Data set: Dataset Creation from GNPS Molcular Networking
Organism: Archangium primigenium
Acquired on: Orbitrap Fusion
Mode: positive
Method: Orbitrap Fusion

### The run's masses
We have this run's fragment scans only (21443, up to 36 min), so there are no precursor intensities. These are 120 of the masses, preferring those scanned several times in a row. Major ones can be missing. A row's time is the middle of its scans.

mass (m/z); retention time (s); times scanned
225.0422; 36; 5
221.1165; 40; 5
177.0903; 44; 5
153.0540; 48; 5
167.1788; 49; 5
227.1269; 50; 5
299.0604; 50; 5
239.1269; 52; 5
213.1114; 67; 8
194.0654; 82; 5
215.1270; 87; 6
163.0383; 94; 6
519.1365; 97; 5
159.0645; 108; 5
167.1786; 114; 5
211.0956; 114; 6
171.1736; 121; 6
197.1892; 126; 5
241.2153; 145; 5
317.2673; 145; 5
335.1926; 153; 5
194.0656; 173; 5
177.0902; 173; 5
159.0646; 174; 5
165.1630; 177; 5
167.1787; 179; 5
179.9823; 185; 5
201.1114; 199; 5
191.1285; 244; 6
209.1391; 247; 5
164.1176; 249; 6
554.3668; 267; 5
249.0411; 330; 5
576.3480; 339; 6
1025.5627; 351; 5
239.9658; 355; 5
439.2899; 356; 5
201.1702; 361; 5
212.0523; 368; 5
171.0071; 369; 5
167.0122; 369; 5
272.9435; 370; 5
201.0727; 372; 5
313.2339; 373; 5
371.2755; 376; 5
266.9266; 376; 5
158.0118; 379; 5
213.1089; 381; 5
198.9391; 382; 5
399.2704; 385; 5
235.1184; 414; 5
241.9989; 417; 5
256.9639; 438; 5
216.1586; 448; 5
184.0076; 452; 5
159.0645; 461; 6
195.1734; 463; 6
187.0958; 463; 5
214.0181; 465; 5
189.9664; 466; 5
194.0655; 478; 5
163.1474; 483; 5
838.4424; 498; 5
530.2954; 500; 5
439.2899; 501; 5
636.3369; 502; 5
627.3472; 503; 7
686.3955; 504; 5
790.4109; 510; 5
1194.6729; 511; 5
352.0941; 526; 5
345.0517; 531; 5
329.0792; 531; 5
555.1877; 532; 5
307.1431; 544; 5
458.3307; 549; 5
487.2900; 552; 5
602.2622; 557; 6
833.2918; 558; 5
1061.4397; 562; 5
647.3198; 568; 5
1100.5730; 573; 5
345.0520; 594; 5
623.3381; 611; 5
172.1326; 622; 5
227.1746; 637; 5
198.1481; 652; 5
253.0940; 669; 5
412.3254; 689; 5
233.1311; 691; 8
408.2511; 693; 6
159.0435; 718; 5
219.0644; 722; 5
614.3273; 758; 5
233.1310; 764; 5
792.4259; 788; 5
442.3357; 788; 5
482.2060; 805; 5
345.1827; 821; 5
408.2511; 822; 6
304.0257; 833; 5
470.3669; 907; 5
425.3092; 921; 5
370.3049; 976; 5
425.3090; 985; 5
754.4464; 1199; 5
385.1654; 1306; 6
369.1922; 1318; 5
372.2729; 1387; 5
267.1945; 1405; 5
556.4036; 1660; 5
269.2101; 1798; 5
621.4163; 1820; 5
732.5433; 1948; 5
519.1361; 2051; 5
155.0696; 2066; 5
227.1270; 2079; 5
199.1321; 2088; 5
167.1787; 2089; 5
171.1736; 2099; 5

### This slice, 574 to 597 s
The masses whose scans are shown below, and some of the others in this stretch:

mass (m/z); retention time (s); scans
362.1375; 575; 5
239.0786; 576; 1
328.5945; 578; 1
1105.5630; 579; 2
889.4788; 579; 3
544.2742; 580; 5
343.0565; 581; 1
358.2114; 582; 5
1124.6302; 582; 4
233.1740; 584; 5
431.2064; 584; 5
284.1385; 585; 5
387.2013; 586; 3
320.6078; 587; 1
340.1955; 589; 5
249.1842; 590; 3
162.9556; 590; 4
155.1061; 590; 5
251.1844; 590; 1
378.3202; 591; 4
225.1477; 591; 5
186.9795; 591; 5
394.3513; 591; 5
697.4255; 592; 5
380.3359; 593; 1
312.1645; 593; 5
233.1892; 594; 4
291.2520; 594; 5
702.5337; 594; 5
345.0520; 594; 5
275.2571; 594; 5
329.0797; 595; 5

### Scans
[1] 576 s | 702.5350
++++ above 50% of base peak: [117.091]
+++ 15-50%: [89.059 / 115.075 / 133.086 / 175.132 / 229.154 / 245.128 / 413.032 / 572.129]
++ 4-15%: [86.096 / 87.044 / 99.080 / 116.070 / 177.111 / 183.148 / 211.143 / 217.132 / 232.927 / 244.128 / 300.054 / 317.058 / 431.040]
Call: Ion C35H76NO12+, likely [M+NH4]+ of C35H72O12; structure open. (p = 0.87).
Assigned peaks:
  177.111: C8H17O4+
  175.132: C9H19O3+
  133.086: C6H13O3+
  117.091: C6H13O2+
  115.075: C6H11O2+
  99.080: C6H11O+
  89.059: C4H9O2+
  87.044: C4H7O2+

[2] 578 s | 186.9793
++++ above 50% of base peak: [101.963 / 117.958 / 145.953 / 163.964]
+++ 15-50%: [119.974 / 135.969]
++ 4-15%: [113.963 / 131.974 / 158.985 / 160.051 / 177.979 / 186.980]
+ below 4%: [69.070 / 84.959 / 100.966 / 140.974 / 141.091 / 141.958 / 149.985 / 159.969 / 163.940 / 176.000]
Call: Likely inorganic or metal-containing ion. (p = 0.80)

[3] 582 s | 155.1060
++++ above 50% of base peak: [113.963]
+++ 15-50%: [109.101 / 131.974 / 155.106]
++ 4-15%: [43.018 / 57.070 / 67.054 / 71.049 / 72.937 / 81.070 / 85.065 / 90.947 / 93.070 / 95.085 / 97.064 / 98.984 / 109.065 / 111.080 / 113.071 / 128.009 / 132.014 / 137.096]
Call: Ion C9H15O2+, likely [M+H]+ of C9H14O2; structure open. Some main peaks are unassigned, so the spectrum may be mixed.

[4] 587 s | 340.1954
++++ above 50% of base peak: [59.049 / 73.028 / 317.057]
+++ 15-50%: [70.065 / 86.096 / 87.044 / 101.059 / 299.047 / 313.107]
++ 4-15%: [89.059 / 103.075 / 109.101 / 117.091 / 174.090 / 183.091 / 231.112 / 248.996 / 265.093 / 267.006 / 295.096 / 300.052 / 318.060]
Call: By mass alone: 117.091 C6H13O2+, 109.101 C8H13+, 103.075 C5H11O2+, 101.059 C5H9O2+, 89.059 C4H9O2+, 87.044 C4H7O2+, 86.096 C5H12N+, 73.028 C3H5O2+, 70.065 C4H8N+, 59.049 C3H7O+. No confident formula. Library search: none.

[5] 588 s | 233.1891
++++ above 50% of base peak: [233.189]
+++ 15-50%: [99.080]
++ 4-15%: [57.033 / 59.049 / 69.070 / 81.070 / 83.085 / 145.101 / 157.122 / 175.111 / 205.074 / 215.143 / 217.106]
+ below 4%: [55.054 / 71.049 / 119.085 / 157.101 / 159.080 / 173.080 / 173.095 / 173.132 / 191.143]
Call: Ion formula probably C16H25O+. The call may need more than this one scan. (p = 0.84).
Assigned peaks:
  233.189: C16H25O+ (precursor)
  191.143: C13H19O+
  175.111: C12H15O+
  173.132: C13H17+
  145.101: C11H13+
  119.085: C9H11+
  99.080: C6H11O+
  83.085: C6H11+
  81.070: C6H9+
  71.049: C4H7O+
  69.070: C5H9+
  59.049: C3H7O+
  57.033: C3H5O+
  55.054: C4H7+

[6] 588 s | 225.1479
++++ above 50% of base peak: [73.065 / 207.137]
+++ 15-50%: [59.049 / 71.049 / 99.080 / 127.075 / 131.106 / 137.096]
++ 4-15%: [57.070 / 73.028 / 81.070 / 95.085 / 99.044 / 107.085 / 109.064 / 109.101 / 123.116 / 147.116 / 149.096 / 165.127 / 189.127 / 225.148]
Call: The ion is C13H21O3+. (p = 1.00).
Assigned peaks:
  225.148: C13H21O3+ (precursor)
  207.137: C13H19O2+
  189.127: C13H17O+
  165.127: C11H17O+
  149.096: C10H13O+
  147.116: C11H15+
  137.096: C9H13O+
  131.106: C7H15O2+
  127.075: C7H11O2+
  123.116: C9H15+
  109.101: C8H13+
  109.064: C7H9O+
  107.085: C8H11+
  99.080: C6H11O+
  99.044: C5H7O2+
  95.085: C7H11+
  81.070: C6H9+
  73.065: C4H9O+
  73.028: C3H5O2+
  71.049: C4H7O+
  59.049: C3H7O+
  57.070: C4H9+

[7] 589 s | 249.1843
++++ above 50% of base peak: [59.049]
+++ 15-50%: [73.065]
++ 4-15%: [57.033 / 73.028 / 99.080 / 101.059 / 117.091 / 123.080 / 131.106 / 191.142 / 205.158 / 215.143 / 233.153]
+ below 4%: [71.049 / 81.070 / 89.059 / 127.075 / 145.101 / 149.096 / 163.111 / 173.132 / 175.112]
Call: The ion is C16H25O2+. (p = 0.97).
Assigned peaks:
  233.153: C15H21O2+
  215.143: C15H19O+
  205.158: C14H21O+
  191.142: C13H19O+
  131.106: C7H15O2+
  123.080: C8H11O+
  117.091: C6H13O2+
  101.059: C5H9O2+
  99.080: C6H11O+
  73.065: C4H9O+
  73.028: C3H5O2+
  59.049: C3H7O+
  57.033: C3H5O+

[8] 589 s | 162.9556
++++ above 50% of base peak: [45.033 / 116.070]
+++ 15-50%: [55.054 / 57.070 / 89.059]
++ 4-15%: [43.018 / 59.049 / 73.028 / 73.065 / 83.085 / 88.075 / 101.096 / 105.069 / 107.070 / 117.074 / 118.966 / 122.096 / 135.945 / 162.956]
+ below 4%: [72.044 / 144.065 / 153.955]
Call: No confident formula. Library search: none.

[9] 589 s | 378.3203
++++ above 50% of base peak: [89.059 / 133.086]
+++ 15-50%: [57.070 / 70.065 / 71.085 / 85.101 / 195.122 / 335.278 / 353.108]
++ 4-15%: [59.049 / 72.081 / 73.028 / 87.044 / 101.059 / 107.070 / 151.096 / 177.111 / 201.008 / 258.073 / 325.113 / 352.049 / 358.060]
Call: The ion is C20H44NO5+. (p = 0.99).
Assigned peaks:
  335.278: C18H39O5+
  195.122: C8H19O5+
  151.096: C6H15O4+
  107.070: C4H11O3+
  101.059: C5H9O2+
  87.044: C4H7O2+
  85.101: C6H13+
  73.028: C3H5O2+
  71.085: C5H11+
  59.049: C3H7O+
  57.070: C4H9+

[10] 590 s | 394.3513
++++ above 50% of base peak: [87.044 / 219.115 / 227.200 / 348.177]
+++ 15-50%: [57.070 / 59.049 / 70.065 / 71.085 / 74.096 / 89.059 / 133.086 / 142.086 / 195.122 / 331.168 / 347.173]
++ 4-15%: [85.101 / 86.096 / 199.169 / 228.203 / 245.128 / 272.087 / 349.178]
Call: Ion formula probably C21H48NO5+. The call may need more than this one scan. (p = 0.70).
Assigned peaks:
  199.169: C12H23O2+
  195.122: C8H19O5+
  87.044: C4H7O2+
  85.101: C6H13+
  71.085: C5H11+
  59.049: C3H7O+
  57.070: C4H9+

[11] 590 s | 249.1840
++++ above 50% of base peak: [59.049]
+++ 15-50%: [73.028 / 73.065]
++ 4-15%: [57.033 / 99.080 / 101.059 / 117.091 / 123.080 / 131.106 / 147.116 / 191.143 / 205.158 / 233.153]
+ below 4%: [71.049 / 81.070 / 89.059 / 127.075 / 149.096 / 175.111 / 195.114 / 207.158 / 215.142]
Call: The ion is C16H25O2+. (p = 0.97).
Assigned peaks:
  233.153: C15H21O2+
  205.158: C14H21O+
  191.143: C13H19O+
  147.116: C11H15+
  131.106: C7H15O2+
  123.080: C8H11O+
  117.091: C6H13O2+
  101.059: C5H9O2+
  99.080: C6H11O+
  73.065: C4H9O+
  73.028: C3H5O2+
  59.049: C3H7O+
  57.033: C3H5O+

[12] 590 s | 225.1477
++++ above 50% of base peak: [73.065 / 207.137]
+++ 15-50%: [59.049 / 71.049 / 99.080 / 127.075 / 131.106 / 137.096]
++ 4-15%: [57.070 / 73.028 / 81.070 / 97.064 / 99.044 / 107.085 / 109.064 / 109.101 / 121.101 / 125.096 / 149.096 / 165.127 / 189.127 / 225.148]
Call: The ion is C13H21O3+. (p = 1.00).
Assigned peaks:
  225.148: C13H21O3+ (precursor)
  207.137: C13H19O2+
  189.127: C13H17O+
  165.127: C11H17O+
  149.096: C10H13O+
  137.096: C9H13O+
  131.106: C7H15O2+
  127.075: C7H11O2+
  125.096: C8H13O+
  121.101: C9H13+
  109.101: C8H13+
  109.064: C7H9O+
  107.085: C8H11+
  99.080: C6H11O+
  99.044: C5H7O2+
  97.064: C6H9O+
  81.070: C6H9+
  73.065: C4H9O+
  73.028: C3H5O2+
  71.049: C4H7O+
  59.049: C3H7O+
  57.070: C4H9+

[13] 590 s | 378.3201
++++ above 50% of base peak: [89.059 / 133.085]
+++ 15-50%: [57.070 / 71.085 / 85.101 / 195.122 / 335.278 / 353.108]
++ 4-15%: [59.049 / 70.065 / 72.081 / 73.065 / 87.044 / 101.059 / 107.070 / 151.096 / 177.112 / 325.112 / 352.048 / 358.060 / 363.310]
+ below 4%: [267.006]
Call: The ion is C20H44NO5+. (p = 0.99). Likely class: Organooxygen compounds.
Assigned peaks:
  335.278: C18H39O5+
  195.122: C8H19O5+
  151.096: C6H15O4+
  107.070: C4H11O3+
  101.059: C5H9O2+
  87.044: C4H7O2+
  85.101: C6H13+
  73.065: C4H9O+
  71.085: C5H11+
  59.049: C3H7O+
  57.070: C4H9+

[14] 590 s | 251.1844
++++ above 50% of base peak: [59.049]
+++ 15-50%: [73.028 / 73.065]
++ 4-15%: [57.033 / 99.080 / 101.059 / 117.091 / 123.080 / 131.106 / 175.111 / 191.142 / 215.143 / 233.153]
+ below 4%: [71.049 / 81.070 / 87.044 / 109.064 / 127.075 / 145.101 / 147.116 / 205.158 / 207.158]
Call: Ion C12H27O5+, likely [M+H]+ of C12H26O5; structure open. (p = 1.00).
Assigned peaks:
  131.106: C7H15O2+
  123.080: C8H11O+
  117.091: C6H13O2+
  101.059: C5H9O2+
  99.080: C6H11O+
  73.065: C4H9O+
  73.028: C3H5O2+
  59.049: C3H7O+
  57.033: C3H5O+

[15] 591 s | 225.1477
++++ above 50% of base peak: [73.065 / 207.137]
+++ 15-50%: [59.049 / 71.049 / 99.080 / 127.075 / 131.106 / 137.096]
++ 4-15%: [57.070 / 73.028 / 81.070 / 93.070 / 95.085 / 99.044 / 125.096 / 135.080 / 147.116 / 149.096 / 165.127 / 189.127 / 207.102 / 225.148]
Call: The ion is C13H21O3+. (p = 1.00).
Assigned peaks:
  225.148: C13H21O3+ (precursor)
  207.137: C13H19O2+
  189.127: C13H17O+
  165.127: C11H17O+
  149.096: C10H13O+
  147.116: C11H15+
  137.096: C9H13O+
  135.080: C9H11O+
  131.106: C7H15O2+
  127.075: C7H11O2+
  125.096: C8H13O+
  99.080: C6H11O+
  99.044: C5H7O2+
  95.085: C7H11+
  93.070: C7H9+
  81.070: C6H9+
  73.065: C4H9O+
  73.028: C3H5O2+
  71.049: C4H7O+
  59.049: C3H7O+
  57.070: C4H9+

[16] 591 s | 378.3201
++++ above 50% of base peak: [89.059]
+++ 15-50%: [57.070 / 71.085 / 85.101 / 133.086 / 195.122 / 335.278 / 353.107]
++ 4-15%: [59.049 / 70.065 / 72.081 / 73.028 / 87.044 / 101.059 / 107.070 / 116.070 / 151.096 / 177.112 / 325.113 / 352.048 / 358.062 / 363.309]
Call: The ion is C20H44NO5+. (p = 0.99).
Assigned peaks:
  335.278: C18H39O5+
  195.122: C8H19O5+
  151.096: C6H15O4+
  107.070: C4H11O3+
  101.059: C5H9O2+
  87.044: C4H7O2+
  85.101: C6H13+
  73.028: C3H5O2+
  71.085: C5H11+
  59.049: C3H7O+
  57.070: C4H9+

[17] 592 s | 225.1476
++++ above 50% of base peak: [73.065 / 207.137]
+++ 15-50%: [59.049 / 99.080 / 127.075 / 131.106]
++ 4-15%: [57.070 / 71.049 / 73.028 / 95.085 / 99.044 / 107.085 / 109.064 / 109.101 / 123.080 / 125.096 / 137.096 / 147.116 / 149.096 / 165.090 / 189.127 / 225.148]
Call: The ion is C13H21O3+. (p = 1.00).
Assigned peaks:
  225.148: C13H21O3+ (precursor)
  207.137: C13H19O2+
  189.127: C13H17O+
  165.090: C10H13O2+
  149.096: C10H13O+
  147.116: C11H15+
  137.096: C9H13O+
  131.106: C7H15O2+
  127.075: C7H11O2+
  125.096: C8H13O+
  123.080: C8H11O+
  109.101: C8H13+
  109.064: C7H9O+
  107.085: C8H11+
  99.080: C6H11O+
  99.044: C5H7O2+
  95.085: C7H11+
  73.065: C4H9O+
  73.028: C3H5O2+
  71.049: C4H7O+
  59.049: C3H7O+
  57.070: C4H9+

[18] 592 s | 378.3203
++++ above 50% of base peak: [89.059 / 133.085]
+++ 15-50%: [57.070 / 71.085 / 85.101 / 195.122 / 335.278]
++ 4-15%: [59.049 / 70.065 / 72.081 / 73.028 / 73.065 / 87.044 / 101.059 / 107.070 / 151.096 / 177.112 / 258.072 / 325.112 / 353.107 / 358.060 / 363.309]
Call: The ion is C20H44NO5+. (p = 0.99). Likely class: Organooxygen compounds.
Assigned peaks:
  335.278: C18H39O5+
  195.122: C8H19O5+
  151.096: C6H15O4+
  107.070: C4H11O3+
  101.059: C5H9O2+
  87.044: C4H7O2+
  85.101: C6H13+
  73.065: C4H9O+
  73.028: C3H5O2+
  71.085: C5H11+
  59.049: C3H7O+
  57.070: C4H9+

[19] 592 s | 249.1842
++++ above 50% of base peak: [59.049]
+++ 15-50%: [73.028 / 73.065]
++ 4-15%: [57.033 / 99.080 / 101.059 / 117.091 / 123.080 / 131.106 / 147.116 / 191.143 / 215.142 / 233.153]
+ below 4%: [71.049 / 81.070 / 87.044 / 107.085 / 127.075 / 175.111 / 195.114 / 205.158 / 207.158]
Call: The ion is C16H25O2+. (p = 0.97).
Assigned peaks:
  233.153: C15H21O2+
  215.142: C15H19O+
  191.143: C13H19O+
  147.116: C11H15+
  131.106: C7H15O2+
  123.080: C8H11O+
  117.091: C6H13O2+
  101.059: C5H9O2+
  99.080: C6H11O+
  73.065: C4H9O+
  73.028: C3H5O2+
  59.049: C3H7O+
  57.033: C3H5O+

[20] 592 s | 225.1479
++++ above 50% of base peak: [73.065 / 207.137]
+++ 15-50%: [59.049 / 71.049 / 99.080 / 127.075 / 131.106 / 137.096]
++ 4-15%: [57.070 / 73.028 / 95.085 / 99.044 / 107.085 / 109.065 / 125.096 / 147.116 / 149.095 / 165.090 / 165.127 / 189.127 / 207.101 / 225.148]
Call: The ion is C13H21O3+. (p = 1.00).
Assigned peaks:
  225.148: C13H21O3+ (precursor)
  207.137: C13H19O2+
  189.127: C13H17O+
  165.127: C11H17O+
  165.090: C10H13O2+
  149.095: C10H13O+
  147.116: C11H15+
  137.096: C9H13O+
  131.106: C7H15O2+
  127.075: C7H11O2+
  125.096: C8H13O+
  109.065: C7H9O+
  107.085: C8H11+
  99.080: C6H11O+
  99.044: C5H7O2+
  95.085: C7H11+
  73.065: C4H9O+
  73.028: C3H5O2+
  71.049: C4H7O+
  59.049: C3H7O+
  57.070: C4H9+

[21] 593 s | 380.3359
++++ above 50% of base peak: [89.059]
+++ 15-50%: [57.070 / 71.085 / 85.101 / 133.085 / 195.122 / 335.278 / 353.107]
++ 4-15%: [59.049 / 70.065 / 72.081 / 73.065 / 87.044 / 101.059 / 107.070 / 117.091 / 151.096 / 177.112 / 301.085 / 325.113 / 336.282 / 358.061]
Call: The ion is C20H46NO5+. (p = 1.00). Likely class: Organooxygen compounds.
Assigned peaks:
  335.278: C18H39O5+
  195.122: C8H19O5+
  151.096: C6H15O4+
  117.091: C6H13O2+
  107.070: C4H11O3+
  101.059: C5H9O2+
  87.044: C4H7O2+
  85.101: C6H13+
  73.065: C4H9O+
  71.085: C5H11+
  59.049: C3H7O+
  57.070: C4H9+

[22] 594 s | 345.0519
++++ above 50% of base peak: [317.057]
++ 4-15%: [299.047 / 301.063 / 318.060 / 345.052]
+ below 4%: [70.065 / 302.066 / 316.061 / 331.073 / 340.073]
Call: Mass differences fit CO to 317.057, CO2 to 301.063, CH2O2 to 299.047. Formula candidates: C16H13N2O5S+, score 0.24. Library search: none.

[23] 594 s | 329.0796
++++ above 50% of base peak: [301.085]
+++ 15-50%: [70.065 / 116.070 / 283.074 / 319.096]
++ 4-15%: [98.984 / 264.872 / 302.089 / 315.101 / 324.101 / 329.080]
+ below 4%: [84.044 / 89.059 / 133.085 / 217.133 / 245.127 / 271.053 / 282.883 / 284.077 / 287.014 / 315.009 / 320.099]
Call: Mass differences fit CO to 301.085, CH2O2 to 283.074. By mass alone: 116.070 C5H10NO2+, 70.065 C4H8N+. No confident formula. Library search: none.

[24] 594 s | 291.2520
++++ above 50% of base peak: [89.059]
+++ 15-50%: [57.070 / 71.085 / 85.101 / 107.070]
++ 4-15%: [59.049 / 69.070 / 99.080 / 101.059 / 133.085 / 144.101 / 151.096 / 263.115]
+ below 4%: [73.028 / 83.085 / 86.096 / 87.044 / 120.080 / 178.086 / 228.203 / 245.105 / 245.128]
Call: [M+H]+ of C16H34O4; a weak lead is 2-[2-(2-decoxyethoxy)ethoxy]ethanol, CCCCCCCCCCOCCOCCOCCO or something close to it. (p = 0.55).
Assigned peaks:
  151.096: C6H15O4+
  107.070: C4H11O3+
  101.059: C5H9O2+
  99.080: C6H11O+
  85.101: C6H13+
  71.085: C5H11+
  69.070: C5H9+
  59.049: C3H7O+
  57.070: C4H9+

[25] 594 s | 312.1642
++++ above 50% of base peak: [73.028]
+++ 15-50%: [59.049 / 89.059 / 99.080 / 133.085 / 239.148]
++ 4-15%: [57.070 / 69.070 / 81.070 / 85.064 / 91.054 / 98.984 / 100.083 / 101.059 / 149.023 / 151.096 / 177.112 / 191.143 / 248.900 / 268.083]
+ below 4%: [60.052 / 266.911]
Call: Ion C12H26NO8+, likely [M+NH4]+ of C12H22O8; structure open. (p = 0.76).
Structure candidates for C12H22O8 [M+NH4]+, most likely first:
  O=COCCOCCOCCOCCOCCOC=O (in silico) 0.14
  O=C(O)CCOCCOCCOCCOCCC(=O)O 0.07
  something else 0.79
Assigned peaks:
  239.148: C10H23O6+
  177.112: C8H17O4+
  151.096: C6H15O4+
  149.023: C8H5O3+
  133.085: C6H13O3+
  101.059: C5H9O2+
  99.080: C6H11O+
  91.054: C7H7+
  89.059: C4H9O2+
  85.064: C5H9O+
  81.070: C6H9+
  73.028: C3H5O2+
  69.070: C5H9+
  59.049: C3H7O+
  57.070: C4H9+

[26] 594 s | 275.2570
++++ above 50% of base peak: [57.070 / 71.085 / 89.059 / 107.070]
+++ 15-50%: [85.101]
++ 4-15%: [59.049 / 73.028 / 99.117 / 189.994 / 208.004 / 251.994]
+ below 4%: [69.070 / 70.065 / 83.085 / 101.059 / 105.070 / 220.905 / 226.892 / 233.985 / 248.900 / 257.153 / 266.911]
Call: Likely 2-(2-dodecoxyethoxy)ethanol, CCCCCCCCCCCCOCCOCCO or a close isomer (C16H34O3, [M+H]+). (p = 0.77). Likely class: Organooxygen compounds.
Assigned peaks:
  107.070: C4H11O3+
  99.117: C7H15+
  85.101: C6H13+
  73.028: C3H5O2+
  71.085: C5H11+
  59.049: C3H7O+
  57.070: C4H9+

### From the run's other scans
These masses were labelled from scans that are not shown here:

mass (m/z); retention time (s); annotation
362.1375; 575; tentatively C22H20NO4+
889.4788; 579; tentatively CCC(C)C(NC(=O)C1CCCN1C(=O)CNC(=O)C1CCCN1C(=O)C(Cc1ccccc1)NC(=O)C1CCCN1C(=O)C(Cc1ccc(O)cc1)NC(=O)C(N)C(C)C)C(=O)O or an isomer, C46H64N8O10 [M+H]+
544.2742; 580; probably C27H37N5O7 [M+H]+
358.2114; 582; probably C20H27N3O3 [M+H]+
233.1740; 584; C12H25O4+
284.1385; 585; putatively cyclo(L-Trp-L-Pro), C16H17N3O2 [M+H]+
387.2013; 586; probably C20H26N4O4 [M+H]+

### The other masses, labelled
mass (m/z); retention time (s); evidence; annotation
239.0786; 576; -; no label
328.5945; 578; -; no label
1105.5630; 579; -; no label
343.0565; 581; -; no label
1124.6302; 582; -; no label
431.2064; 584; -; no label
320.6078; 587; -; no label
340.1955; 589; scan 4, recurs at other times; no label (perhaps background, or a peak's tail)
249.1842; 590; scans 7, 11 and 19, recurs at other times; C16H25O2+ (perhaps background, or a peak's tail)
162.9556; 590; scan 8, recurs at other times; no label (perhaps background, or a peak's tail)
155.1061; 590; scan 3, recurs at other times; probably C9H14O2 [M+H]+ (the spectrum may be mixed) (perhaps background, or a peak's tail)
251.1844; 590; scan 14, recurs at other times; probably C12H26O5 [M+H]+ (perhaps background, or a peak's tail)
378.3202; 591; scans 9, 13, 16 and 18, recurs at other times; C20H44NO5+ (perhaps background, or a peak's tail)
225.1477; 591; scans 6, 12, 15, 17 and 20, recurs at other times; C13H21O3+ (perhaps background, or a peak's tail)
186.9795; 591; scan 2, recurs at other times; probably an inorganic or metal-containing ion (perhaps background, or a peak's tail)
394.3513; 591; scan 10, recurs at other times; tentatively C21H48NO5+ (perhaps background, or a peak's tail)
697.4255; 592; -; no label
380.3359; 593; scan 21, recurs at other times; C20H46NO5+ (perhaps background, or a peak's tail)
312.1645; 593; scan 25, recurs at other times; probably C12H22O8 [M+NH4]+ (perhaps background, or a peak's tail)
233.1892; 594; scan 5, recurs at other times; tentatively C16H25O+ (perhaps background, or a peak's tail)
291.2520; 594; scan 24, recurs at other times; tentatively 2-[2-(2-decoxyethoxy)ethoxy]ethanol or an isomer, C16H34O4 [M+H]+, usually a lab contaminant (perhaps background, or a peak's tail)
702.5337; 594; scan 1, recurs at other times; probably C35H72O12 [M+NH4]+ (perhaps background, or a peak's tail)
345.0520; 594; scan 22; no label
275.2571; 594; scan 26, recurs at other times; likely 2-(2-dodecoxyethoxy)ethanol or an isomer, C16H34O3 [M+H]+, usually a lab contaminant (perhaps background, or a peak's tail)
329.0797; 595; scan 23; no label